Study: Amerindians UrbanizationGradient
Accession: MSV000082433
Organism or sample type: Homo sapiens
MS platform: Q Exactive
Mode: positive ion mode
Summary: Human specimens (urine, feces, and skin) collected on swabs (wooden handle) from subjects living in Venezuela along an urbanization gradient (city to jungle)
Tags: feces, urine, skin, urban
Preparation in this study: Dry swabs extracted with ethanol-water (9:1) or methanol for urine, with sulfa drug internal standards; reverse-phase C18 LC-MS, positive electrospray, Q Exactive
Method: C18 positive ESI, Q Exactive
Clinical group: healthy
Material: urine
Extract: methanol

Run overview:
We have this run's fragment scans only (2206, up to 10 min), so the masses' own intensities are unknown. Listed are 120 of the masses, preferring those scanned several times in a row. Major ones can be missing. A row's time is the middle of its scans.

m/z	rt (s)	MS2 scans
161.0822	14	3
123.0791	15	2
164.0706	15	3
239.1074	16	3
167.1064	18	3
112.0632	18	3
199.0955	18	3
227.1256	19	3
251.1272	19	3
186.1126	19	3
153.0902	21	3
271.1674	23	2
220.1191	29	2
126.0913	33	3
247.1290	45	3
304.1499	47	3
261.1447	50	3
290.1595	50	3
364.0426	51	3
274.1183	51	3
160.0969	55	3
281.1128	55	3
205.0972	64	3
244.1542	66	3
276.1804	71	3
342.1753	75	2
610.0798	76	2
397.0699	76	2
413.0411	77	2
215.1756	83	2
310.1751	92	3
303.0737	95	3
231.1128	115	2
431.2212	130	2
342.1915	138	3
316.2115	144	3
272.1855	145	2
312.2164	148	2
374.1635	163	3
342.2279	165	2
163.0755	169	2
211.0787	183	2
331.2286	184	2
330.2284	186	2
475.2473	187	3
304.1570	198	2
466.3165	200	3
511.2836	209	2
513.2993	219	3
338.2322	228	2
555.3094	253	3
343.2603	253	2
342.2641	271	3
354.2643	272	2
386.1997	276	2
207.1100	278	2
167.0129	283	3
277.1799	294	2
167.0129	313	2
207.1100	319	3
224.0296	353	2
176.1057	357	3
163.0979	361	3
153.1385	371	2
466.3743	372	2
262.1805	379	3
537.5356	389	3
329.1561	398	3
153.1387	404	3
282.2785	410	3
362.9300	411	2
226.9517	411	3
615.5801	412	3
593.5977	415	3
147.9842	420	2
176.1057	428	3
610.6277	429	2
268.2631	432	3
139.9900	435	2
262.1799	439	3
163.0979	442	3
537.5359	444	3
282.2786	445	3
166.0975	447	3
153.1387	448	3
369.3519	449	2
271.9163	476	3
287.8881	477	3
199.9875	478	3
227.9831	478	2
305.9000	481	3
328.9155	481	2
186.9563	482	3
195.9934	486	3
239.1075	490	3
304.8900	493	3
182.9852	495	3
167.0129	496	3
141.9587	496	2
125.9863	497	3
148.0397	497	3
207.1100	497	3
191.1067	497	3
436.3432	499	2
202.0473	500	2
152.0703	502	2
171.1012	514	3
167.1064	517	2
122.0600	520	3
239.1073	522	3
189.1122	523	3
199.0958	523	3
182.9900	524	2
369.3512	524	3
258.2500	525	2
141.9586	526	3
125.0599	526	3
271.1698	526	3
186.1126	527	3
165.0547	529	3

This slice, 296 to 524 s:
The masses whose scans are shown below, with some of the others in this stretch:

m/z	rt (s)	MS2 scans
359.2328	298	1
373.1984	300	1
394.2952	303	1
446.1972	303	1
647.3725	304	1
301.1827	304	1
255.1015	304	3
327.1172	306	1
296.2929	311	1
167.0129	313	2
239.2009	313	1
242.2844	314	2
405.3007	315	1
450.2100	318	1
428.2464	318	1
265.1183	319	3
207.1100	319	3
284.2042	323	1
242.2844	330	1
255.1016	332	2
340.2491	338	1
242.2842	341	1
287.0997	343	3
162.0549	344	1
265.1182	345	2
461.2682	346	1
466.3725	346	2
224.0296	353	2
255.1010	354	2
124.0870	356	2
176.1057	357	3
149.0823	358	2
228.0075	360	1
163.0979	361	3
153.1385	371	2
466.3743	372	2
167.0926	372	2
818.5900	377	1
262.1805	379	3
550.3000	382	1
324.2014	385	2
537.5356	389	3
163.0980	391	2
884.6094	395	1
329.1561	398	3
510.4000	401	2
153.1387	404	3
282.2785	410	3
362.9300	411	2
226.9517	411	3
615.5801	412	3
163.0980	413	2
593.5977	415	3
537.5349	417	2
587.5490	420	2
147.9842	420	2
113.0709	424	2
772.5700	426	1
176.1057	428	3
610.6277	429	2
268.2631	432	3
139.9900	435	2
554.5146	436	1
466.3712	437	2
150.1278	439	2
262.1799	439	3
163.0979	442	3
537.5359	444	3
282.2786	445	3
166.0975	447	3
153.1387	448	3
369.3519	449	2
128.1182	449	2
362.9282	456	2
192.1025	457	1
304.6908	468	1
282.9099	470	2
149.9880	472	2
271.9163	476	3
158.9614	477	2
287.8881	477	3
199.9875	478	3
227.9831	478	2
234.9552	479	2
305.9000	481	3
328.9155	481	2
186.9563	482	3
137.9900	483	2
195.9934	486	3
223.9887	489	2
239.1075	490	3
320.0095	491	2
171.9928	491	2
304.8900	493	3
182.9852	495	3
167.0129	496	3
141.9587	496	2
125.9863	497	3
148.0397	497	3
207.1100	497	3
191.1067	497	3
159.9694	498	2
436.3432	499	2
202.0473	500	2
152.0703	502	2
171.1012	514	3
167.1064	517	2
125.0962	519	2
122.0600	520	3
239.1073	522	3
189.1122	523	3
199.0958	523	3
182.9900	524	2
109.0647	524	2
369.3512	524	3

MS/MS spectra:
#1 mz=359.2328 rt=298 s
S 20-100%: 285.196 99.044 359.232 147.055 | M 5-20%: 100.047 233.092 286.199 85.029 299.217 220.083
C21H31N2O3+; most likely C21H30N2O3 as [M+H]+. No structure assigned. Confidence 0.77.
Assigned peaks:
85.029: C4H5O2+
99.044: C5H7O2+
147.055: C8H7N2O+
233.092: C12H13N2O3+
285.196: C18H25N2O+
359.232: C21H31N2O3+ precursor

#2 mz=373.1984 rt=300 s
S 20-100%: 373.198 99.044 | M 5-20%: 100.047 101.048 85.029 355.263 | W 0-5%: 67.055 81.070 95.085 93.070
Tentative composition C20H30NaO5+. Confidence 0.60.
Assigned peaks:
67.055: C5H7+
81.070: C6H9+
85.029: C4H5O2+
93.070: C7H9+
95.085: C7H11+
99.044: C5H7O2+
373.198: C20H30NaO5+ precursor

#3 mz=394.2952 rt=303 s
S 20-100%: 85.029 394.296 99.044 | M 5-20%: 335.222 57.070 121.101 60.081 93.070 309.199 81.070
Level 3: CAR 16:3 | C23H39NO4 | [M+H]+. Double-bond position and branching are not determined.
Assigned peaks:
57.070: C4H9+
60.081: C3H10N+
81.070: C6H9+
85.029: C4H5O2+
93.070: C7H9+
99.044: C5H7O2+
121.101: C9H13+
335.222: C20H31O4+
394.296: C23H40NO4+ precursor

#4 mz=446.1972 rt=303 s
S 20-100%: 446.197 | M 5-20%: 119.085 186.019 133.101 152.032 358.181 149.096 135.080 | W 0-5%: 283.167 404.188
C22H33NNaO5S+; most likely C22H33NO5S as [M+Na]+. No structure assigned. This ion alone may not settle the call. Confidence 0.71.
Assigned peaks:
119.085: C9H11+
133.101: C10H13+
135.080: C9H11O+
149.096: C10H13O+
152.032: C5H7NNaO3+
283.167: C17H24NaO2+
358.181: C19H29NNaO2S+
404.188: C20H31NNaO4S+
446.197: C22H33NNaO5S+ precursor

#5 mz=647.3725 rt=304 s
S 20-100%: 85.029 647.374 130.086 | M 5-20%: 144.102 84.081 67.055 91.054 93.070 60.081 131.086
By mass alone: 131.086 C10H11+, 93.070 C7H9+, 91.054 C7H7+, 85.029 C4H5O2+, 84.081 C5H10N+, 67.055 C5H7+, 60.081 C3H10N+. Possible markers: 91.054 (benzyl or tropylium), 85.029 (the acylcarnitine marker), 84.081 (lysine or pipecolate immonium). Formula candidates: C35H55N2O7S+, score 0.13.

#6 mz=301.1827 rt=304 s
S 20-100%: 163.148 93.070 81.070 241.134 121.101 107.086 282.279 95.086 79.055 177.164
By mass alone: 163.148 C12H19+, 121.101 C9H13+, 107.086 C8H11+, 95.086 C7H11+, 93.070 C7H9+, 81.070 C6H9+, 79.055 C6H7+.

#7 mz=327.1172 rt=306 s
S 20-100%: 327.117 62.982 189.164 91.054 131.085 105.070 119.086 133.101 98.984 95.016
By mass alone: 133.101 C10H13+, 131.085 C10H11+, 119.086 C9H11+, 105.070 C8H9+, 91.054 C7H7+. Possible markers: 91.054 (benzyl or tropylium).

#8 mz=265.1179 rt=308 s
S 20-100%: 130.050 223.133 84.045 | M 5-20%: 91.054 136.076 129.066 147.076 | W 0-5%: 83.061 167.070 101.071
Putatively Phenylacetylglutamine (C13H16N2O4, [M+H]+): NC(=O)CCC(NC(=O)Cc1ccccc1)C(=O)O.
Assigned peaks:
83.061: C4H7N2+
84.045: C4H6NO+
91.054: C7H7+ benzyl/tropylium
101.071: C4H9N2O+
129.066: C5H9N2O2+
130.050: C5H8NO3+ from *C(CCC(N)=O)C(=O)O
136.076: C8H10NO+ from *NC(=O)Cc1ccccc1
147.076: C5H11N2O3+ from *NC(CCC(N)=O)C(=O)O

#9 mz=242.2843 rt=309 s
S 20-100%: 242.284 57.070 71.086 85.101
Ion formula C16H36N+; adduct and structure open. Confidence 1.00. Class: Organonitrogen compounds.
Assigned peaks:
57.070: C4H9+
71.086: C5H11+
85.101: C6H13+
242.284: C16H36N+ precursor

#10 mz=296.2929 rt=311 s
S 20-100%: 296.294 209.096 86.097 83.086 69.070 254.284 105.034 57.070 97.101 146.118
Ion formula C19H38NO+; adduct and structure open. Confidence 0.98.
Assigned peaks:
57.070: C4H9+
69.070: C5H9+
83.086: C6H11+
86.097: C5H12N+
97.101: C7H13+
254.284: C17H36N+
296.294: C19H38NO+ precursor

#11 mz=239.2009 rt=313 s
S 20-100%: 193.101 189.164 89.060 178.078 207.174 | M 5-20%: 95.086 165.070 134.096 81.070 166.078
Ion formula C15H27O2+; adduct and structure open.

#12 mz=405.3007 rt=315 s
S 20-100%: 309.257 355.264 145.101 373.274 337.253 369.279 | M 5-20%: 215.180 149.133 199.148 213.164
Putatively methyl (3alpha)-3-hydroxy-12-oxocholan-24-oate (C25H40O4, [M+H]+): COC(=O)CCC(C)C1CCC2C3CCC4CC(O)CCC4(C)C3CC(=O)C12C.
Assigned peaks:
145.101: C11H13+
149.133: C11H17+
199.148: C15H19+
213.164: C16H21+
215.180: C16H23+
309.257: C23H33+
337.253: C24H33O+
355.264: C24H35O2+
369.279: C25H37O2+
373.274: C24H37O3+

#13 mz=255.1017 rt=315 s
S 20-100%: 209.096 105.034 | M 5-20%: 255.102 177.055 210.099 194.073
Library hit: Ketoprofen; C16H14O3; [M+H]+; CC(C(=O)O)c1cccc(C(=O)c2ccccc2)c1.
Assigned peaks:
105.034: C7H5O+ benzoyl
177.055: C10H9O3+ from *C(=O)c1cccc(C(C)C(=O)O)c1
209.096: C15H13O+
255.102: C16H15O3+ precursor

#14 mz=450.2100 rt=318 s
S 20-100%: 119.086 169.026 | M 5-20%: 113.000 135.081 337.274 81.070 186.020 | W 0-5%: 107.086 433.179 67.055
By mass alone: 135.081 C9H11O+, 119.086 C9H11+, 81.070 C6H9+. Formula candidates: C21H33NNaO8+, score 0.12.

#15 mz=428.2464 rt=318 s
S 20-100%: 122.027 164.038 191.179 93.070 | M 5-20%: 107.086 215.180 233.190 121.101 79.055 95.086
Formula candidates: C22H38NO5S+, score 0.86. Assuming C22H38NO5S+: peaks explained: 233.190 C16H25O+, 215.180 C16H23+, 191.179 C14H23+, 164.038 C5H10NO3S+, 122.027 C3H8NO2S+, 121.101 C9H13+, 107.086 C8H11+, 95.086 C7H11+, 93.070 C7H9+, 79.055 C6H7+.

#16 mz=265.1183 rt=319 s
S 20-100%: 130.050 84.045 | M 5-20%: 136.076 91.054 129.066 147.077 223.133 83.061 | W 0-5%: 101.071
[M+H]+ of Phenylacetylglutamine (C13H16N2O4); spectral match. NC(=O)CCC(NC(=O)Cc1ccccc1)C(=O)O. Class: Organic acids and derivatives > Carboxylic acids and derivatives.
Assigned peaks:
83.061: C4H7N2+
84.045: C4H6NO+
91.054: C7H7+ benzyl/tropylium
101.071: C4H9N2O+
129.066: C5H9N2O2+
130.050: C5H8NO3+ from *C(CCC(N)=O)C(=O)O
136.076: C8H10NO+ from *NC(=O)Cc1ccccc1
147.077: C5H11N2O3+ from *NC(CCC(N)=O)C(=O)O

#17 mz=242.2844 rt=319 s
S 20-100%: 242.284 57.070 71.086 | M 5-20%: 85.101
Ion formula C16H36N+; adduct and structure open. Confidence 1.00.
Assigned peaks:
57.070: C4H9+
71.086: C5H11+
85.101: C6H13+
242.284: C16H36N+ precursor

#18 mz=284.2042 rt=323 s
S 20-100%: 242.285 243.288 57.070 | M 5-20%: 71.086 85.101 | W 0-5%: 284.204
By mass alone: 85.101 C6H13+, 71.086 C5H11+, 57.070 C4H9+.

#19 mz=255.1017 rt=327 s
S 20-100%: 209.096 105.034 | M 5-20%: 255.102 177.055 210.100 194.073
[M+H]+, C16H14O3, CC(C(=O)O)c1cccc(C(=O)c2ccccc2)c1, Ketoprofen [level 2].
Assigned peaks:
105.034: C7H5O+ benzoyl
177.055: C10H9O3+ from *C(=O)c1cccc(C(C)C(=O)O)c1
209.096: C15H13O+
255.102: C16H15O3+ precursor

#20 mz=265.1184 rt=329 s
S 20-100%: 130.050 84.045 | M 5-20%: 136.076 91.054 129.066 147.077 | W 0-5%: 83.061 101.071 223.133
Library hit: Phenylacetylglutamine; C13H16N2O4; [M+H]+; NC(=O)CCC(NC(=O)Cc1ccccc1)C(=O)O. Belongs to Carboxylic acids and derivatives.
Assigned peaks:
83.061: C4H7N2+
84.045: C4H6NO+
91.054: C7H7+ benzyl/tropylium
101.071: C4H9N2O+
129.066: C5H9N2O2+
130.050: C5H8NO3+ from *C(CCC(N)=O)C(=O)O
136.076: C8H10NO+ from *NC(=O)Cc1ccccc1
147.077: C5H11N2O3+ from *NC(CCC(N)=O)C(=O)O

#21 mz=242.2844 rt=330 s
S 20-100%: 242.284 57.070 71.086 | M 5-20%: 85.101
Ion formula C16H36N+; adduct and structure open. Confidence 1.00. Class: Organonitrogen compounds.
Assigned peaks:
57.070: C4H9+
71.086: C5H11+
85.101: C6H13+
242.284: C16H36N+ precursor

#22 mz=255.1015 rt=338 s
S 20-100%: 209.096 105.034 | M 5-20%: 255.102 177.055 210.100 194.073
Ketoprofen, C16H14O3, [M+H]+, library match (level 2). SMILES CC(C(=O)O)c1cccc(C(=O)c2ccccc2)c1. (Benzene and substituted derivatives).
Assigned peaks:
105.034: C7H5O+ benzoyl
177.055: C10H9O3+ from *C(=O)c1cccc(C(C)C(=O)O)c1
209.096: C15H13O+
255.102: C16H15O3+ precursor

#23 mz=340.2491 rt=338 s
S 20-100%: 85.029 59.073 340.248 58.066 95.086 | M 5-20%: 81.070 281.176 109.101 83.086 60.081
[M+H]+ of CAR 12:2, C19H33NO4 (rule-based lipid annotation).
Assigned peaks:
58.066: C3H8N+
60.081: C3H10N+
81.070: C6H9+
83.086: C6H11+
85.029: C4H5O2+
95.086: C7H11+
109.101: C8H13+
281.176: C16H25O4+
340.248: C19H34NO4+ precursor

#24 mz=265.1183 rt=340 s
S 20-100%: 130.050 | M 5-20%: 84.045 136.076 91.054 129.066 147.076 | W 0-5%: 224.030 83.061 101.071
C13H16N2O4, seen as [M+H]+. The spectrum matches Phenylacetylglutamine, NC(=O)CCC(NC(=O)Cc1ccccc1)C(=O)O (MSI level 2). (Carboxylic acids and derivatives).
Assigned peaks:
83.061: C4H7N2+
84.045: C4H6NO+
91.054: C7H7+ benzyl/tropylium
101.071: C4H9N2O+
129.066: C5H9N2O2+
130.050: C5H8NO3+ from *C(CCC(N)=O)C(=O)O
136.076: C8H10NO+ from *NC(=O)Cc1ccccc1
147.076: C5H11N2O3+ from *NC(CCC(N)=O)C(=O)O

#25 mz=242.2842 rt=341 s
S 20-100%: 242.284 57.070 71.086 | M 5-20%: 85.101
Ion formula C16H36N+; adduct and structure open. Confidence 1.00. Class: Organonitrogen compounds. Possibly formed in the source.
Assigned peaks:
57.070: C4H9+
71.086: C5H11+
85.101: C6H13+
242.284: C16H36N+ precursor

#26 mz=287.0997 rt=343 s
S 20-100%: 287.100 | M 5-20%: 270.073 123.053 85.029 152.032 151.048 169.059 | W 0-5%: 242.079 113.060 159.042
[M+Na]+ of Phenylacetylglutamine (C13H16N2O4); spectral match. NC(=O)CCC(NC(=O)Cc1ccccc1)C(=O)O. Belongs to Organic acids and derivatives / Carboxylic acids and derivatives.
Assigned peaks:
123.053: C4H8N2NaO+
151.048: C5H8N2NaO2+
152.032: C5H7NNaO3+
169.059: C5H10N2NaO3+
270.073: C13H13NNaO4+
287.100: C13H16N2NaO4+ precursor

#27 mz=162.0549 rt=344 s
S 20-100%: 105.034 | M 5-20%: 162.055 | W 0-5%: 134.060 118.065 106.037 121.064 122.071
Ion formula C9H8NO2+; adduct and structure open. Confidence 1.00.
Assigned peaks:
105.034: C7H5O+
118.065: C8H8N+
134.060: C8H8NO+
162.055: C9H8NO2+ precursor

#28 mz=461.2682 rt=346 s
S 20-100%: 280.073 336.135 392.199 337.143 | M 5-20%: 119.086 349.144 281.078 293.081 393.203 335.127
Formula candidates: C30H37O4+, score 0.83; C22H41N2O6S+, score 0.08. Assuming C30H37O4+: fragments: 349.144 C22H21O4+, 337.143 C21H21O4+, 335.127 C21H19O4+, 293.081 C18H13O4+, 119.086 C9H11+.

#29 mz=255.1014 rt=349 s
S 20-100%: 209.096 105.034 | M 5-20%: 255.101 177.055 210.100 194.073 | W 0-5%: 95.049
Ketoprofen, C16H14O3, [M+H]+, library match (level 2). SMILES CC(C(=O)O)c1cccc(C(=O)c2ccccc2)c1. Belongs to Benzene and substituted derivatives.
Assigned peaks:
105.034: C7H5O+ benzoyl
177.055: C10H9O3+ from *C(=O)c1cccc(C(C)C(=O)O)c1
209.096: C15H13O+
255.101: C16H15O3+ precursor

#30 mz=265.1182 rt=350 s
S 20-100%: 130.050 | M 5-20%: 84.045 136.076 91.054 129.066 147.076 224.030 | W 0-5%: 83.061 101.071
Putatively Phenylacetylglutamine (C13H16N2O4, [M+H]+): NC(=O)CCC(NC(=O)Cc1ccccc1)C(=O)O.
Assigned peaks:
83.061: C4H7N2+
84.045: C4H6NO+
91.054: C7H7+ benzyl/tropylium
101.071: C4H9N2O+
129.066: C5H9N2O2+
130.050: C5H8NO3+ from *C(CCC(N)=O)C(=O)O
136.076: C8H10NO+ from *NC(=O)Cc1ccccc1
147.076: C5H11N2O3+ from *NC(CCC(N)=O)C(=O)O

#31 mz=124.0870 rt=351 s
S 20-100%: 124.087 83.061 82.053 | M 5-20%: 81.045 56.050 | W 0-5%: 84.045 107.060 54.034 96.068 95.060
Ion formula C6H10N3+; adduct and structure open. Confidence 1.00.
Assigned peaks:
54.034: C3H4N+
56.050: C3H6N+
81.045: C4H5N2+
83.061: C4H7N2+
95.060: C5H7N2+
107.060: C6H7N2+
124.087: C6H10N3+ precursor

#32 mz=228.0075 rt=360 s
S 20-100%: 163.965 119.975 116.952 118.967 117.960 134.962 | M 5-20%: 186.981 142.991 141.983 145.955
Reads as inorganic or metal-containing ion. Confidence 0.80.

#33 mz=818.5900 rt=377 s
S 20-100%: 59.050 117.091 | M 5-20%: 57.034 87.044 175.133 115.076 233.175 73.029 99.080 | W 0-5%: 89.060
By mass alone: 117.091 C6H13O2+, 115.076 C6H11O2+, 87.044 C4H7O2+, 73.029 C3H5O2+, 59.050 C3H7O+, 57.034 C3H5O+.

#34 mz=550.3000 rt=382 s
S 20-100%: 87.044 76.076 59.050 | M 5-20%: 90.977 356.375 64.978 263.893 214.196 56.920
By mass alone: 87.044 C4H7O2+, 76.076 C3H10NO+, 59.050 C3H7O+. Formula candidates: C29H44NO9+, score 0.48.

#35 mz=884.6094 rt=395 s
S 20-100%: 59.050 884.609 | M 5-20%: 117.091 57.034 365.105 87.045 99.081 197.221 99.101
Probably Hex2Cer 34:1;O2, C46H87NO13, as [M+Na]+. This scan alone may not settle the call. Confidence 0.77.
Assigned peaks:
57.034: C3H5O+
59.050: C3H7O+
87.045: C4H7O2+
99.081: C6H11O+
117.091: C6H13O2+
365.105: C12H22NaO11+
884.609: C46H87NNaO13+ precursor

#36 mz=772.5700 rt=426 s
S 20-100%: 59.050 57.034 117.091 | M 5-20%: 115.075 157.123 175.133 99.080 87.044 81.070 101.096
By mass alone: 157.123 C9H17O2+, 117.091 C6H13O2+, 115.075 C6H11O2+, 87.044 C4H7O2+, 81.070 C6H9+, 59.050 C3H7O+, 57.034 C3H5O+.

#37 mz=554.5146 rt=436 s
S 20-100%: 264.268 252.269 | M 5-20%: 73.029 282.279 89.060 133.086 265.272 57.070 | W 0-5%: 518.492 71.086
C34H68NO4+; most likely C34H67NO4 as [M+H]+. No structure assigned. Confidence 0.99. Class: Sphingolipids.
Assigned peaks:
57.070: C4H9+
71.086: C5H11+
73.029: C3H5O2+
252.269: C17H34N+
264.268: C18H34N+
282.279: C18H36NO+
518.492: C34H64NO2+

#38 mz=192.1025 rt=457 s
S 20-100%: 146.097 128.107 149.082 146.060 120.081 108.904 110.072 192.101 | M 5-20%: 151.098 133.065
Tentative composition C11H14NO2+. The call may need more than this one scan.

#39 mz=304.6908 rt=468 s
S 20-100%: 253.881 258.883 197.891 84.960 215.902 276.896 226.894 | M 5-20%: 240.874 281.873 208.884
Reads as inorganic or metal-containing ion. Confidence 0.80.

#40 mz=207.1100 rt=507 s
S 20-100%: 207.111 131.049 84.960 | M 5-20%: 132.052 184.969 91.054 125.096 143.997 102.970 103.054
Tentative composition C9H16N2NaO2+. This ion alone may not settle the call. Much of the strong signal is not assigned to this ion.

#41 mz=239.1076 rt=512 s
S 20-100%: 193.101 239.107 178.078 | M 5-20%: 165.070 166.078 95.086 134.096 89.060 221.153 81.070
C16H15O2+; most likely C16H14O2 as [M+H]+. No structure assigned. Confidence 0.76.
Assigned peaks:
81.070: C6H9+
165.070: C13H9+
166.078: C13H10+•
178.078: C14H10+•
193.101: C15H13+
239.107: C16H15O2+ precursor
Chance of each structure:
Cicloprofen, CC(C(=O)O)c1ccc2c(c1)Cc1ccccc1-2 as [M+H]+ (13%)
2-[4-[hydroxy(phenyl)methyl]phenyl]propanoic acid, CC(C(=O)O)c1ccc(C(O)c2ccccc2)cc1 as [M+H-H2O]+ (5%)
other (82%)

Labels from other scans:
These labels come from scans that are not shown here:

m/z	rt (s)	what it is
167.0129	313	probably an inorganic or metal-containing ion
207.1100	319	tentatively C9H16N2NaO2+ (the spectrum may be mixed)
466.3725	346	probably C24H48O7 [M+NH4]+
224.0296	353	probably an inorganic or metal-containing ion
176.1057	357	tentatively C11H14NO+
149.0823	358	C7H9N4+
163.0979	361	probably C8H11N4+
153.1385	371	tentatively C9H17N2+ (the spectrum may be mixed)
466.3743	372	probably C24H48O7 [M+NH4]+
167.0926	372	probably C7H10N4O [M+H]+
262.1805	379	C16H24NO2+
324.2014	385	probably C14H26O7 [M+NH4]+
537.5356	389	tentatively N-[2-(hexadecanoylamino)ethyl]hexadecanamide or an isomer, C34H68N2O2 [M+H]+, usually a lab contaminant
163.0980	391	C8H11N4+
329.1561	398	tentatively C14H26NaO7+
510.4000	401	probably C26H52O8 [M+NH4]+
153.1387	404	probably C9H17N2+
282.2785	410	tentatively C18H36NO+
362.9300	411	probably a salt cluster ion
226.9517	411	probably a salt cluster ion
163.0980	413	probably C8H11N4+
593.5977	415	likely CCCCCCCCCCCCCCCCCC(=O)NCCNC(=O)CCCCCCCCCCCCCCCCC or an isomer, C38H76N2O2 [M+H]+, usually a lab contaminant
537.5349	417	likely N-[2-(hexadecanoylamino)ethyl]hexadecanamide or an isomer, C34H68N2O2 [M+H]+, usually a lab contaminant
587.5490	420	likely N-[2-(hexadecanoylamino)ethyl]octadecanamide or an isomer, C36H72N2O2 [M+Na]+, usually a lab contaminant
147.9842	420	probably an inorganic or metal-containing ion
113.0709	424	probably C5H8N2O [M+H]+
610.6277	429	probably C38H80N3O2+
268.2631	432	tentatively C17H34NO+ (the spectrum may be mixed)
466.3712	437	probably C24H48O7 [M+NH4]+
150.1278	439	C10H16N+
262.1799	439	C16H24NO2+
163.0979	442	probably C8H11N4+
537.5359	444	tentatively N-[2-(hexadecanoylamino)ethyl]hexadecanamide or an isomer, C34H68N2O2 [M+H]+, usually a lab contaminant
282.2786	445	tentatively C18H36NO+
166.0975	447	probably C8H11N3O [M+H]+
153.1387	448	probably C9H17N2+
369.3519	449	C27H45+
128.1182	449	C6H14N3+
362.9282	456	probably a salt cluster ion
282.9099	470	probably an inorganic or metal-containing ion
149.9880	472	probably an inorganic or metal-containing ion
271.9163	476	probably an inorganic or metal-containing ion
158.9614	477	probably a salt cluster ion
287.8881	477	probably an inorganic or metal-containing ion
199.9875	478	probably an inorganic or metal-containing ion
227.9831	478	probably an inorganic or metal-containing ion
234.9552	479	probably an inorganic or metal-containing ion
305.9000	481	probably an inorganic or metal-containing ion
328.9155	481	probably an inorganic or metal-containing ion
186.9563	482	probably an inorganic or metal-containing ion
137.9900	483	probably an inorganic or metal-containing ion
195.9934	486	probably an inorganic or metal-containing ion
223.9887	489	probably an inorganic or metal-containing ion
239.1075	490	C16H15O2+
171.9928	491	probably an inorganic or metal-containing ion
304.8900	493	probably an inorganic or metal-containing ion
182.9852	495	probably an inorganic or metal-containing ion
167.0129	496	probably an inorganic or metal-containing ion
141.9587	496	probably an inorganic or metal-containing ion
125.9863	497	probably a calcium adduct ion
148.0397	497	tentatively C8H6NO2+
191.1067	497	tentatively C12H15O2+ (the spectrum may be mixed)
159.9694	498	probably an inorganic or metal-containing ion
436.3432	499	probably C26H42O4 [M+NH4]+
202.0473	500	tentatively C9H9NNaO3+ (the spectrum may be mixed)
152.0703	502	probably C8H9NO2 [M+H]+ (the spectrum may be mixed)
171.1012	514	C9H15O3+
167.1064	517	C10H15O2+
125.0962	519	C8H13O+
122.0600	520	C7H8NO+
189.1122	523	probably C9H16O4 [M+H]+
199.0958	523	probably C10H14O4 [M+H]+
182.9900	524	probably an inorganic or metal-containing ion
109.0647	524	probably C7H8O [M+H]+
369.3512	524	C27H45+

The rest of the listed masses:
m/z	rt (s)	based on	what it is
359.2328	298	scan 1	probably C21H30N2O3 [M+H]+
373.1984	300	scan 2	tentatively C20H30NaO5+
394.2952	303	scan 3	CAR 16:3, C23H39NO4 [M+H]+
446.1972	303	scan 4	probably C22H33NO5S [M+Na]+
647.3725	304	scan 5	unassigned
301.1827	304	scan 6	unassigned
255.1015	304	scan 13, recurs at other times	putatively Ketoprofen, C16H14O3 [M+H]+ (perhaps background, or a peak's tail)
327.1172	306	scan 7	unassigned
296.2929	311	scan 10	C19H38NO+
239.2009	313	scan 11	probably C15H27O2+
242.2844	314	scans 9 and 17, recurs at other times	C16H36N+ (perhaps background, or a peak's tail)
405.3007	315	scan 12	putatively methyl (3alpha)-3-hydroxy-12-oxocholan-24-oate, C25H40O4 [M+H]+
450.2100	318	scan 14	unassigned
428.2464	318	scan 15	unassigned
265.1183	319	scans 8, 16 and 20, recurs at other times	putatively Phenylacetylglutamine, C13H16N2O4 [M+H]+ (perhaps background, or a peak's tail)
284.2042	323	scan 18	unassigned
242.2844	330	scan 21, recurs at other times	C16H36N+ (perhaps background, or a peak's tail)
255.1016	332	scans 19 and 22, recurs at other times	putatively Ketoprofen, C16H14O3 [M+H]+ (perhaps background, or a peak's tail)
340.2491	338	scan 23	CAR 12:2, C19H33NO4 [M+H]+
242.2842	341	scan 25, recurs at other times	C16H36N+ (perhaps background, or a peak's tail)
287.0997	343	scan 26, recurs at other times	putatively Phenylacetylglutamine, C13H16N2O4 [M+Na]+ (perhaps background, or a peak's tail)
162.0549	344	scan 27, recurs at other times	C9H8NO2+ (perhaps background, or a peak's tail)
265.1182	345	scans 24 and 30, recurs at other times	putatively Phenylacetylglutamine, C13H16N2O4 [M+H]+ (perhaps background, or a peak's tail)
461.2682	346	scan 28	unassigned
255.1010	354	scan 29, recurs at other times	putatively Ketoprofen, C16H14O3 [M+H]+ (perhaps background, or a peak's tail)
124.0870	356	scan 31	C6H10N3+
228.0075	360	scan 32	probably an inorganic or metal-containing ion
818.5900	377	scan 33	unassigned
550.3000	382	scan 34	unassigned
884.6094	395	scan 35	likely Hex2Cer 34:1;O2, C46H87NO13 [M+Na]+
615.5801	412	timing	probably [M+Na]+ of the molecule that gives 593.5977 (C38H76N2O2), usually a lab contaminant
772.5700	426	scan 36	unassigned
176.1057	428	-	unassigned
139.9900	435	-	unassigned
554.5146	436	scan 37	probably C34H67NO4 [M+H]+
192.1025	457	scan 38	tentatively C11H14NO2+
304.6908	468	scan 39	probably an inorganic or metal-containing ion
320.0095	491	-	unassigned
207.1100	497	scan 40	tentatively C9H16N2NaO2+ (the spectrum may be mixed)
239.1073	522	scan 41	probably C16H14O2 [M+H]+

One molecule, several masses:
- At 415 s, 2 masses probably come from one molecule, likely CCCCCCCCCCCCCCCCCC(=O)NCCNC(=O)CCCCCCCCCCCCCCCCC or an isomer (C38H76N2O2), usually a lab contaminant: 593.5977 [M+H]+ and 615.5801 [M+Na]+.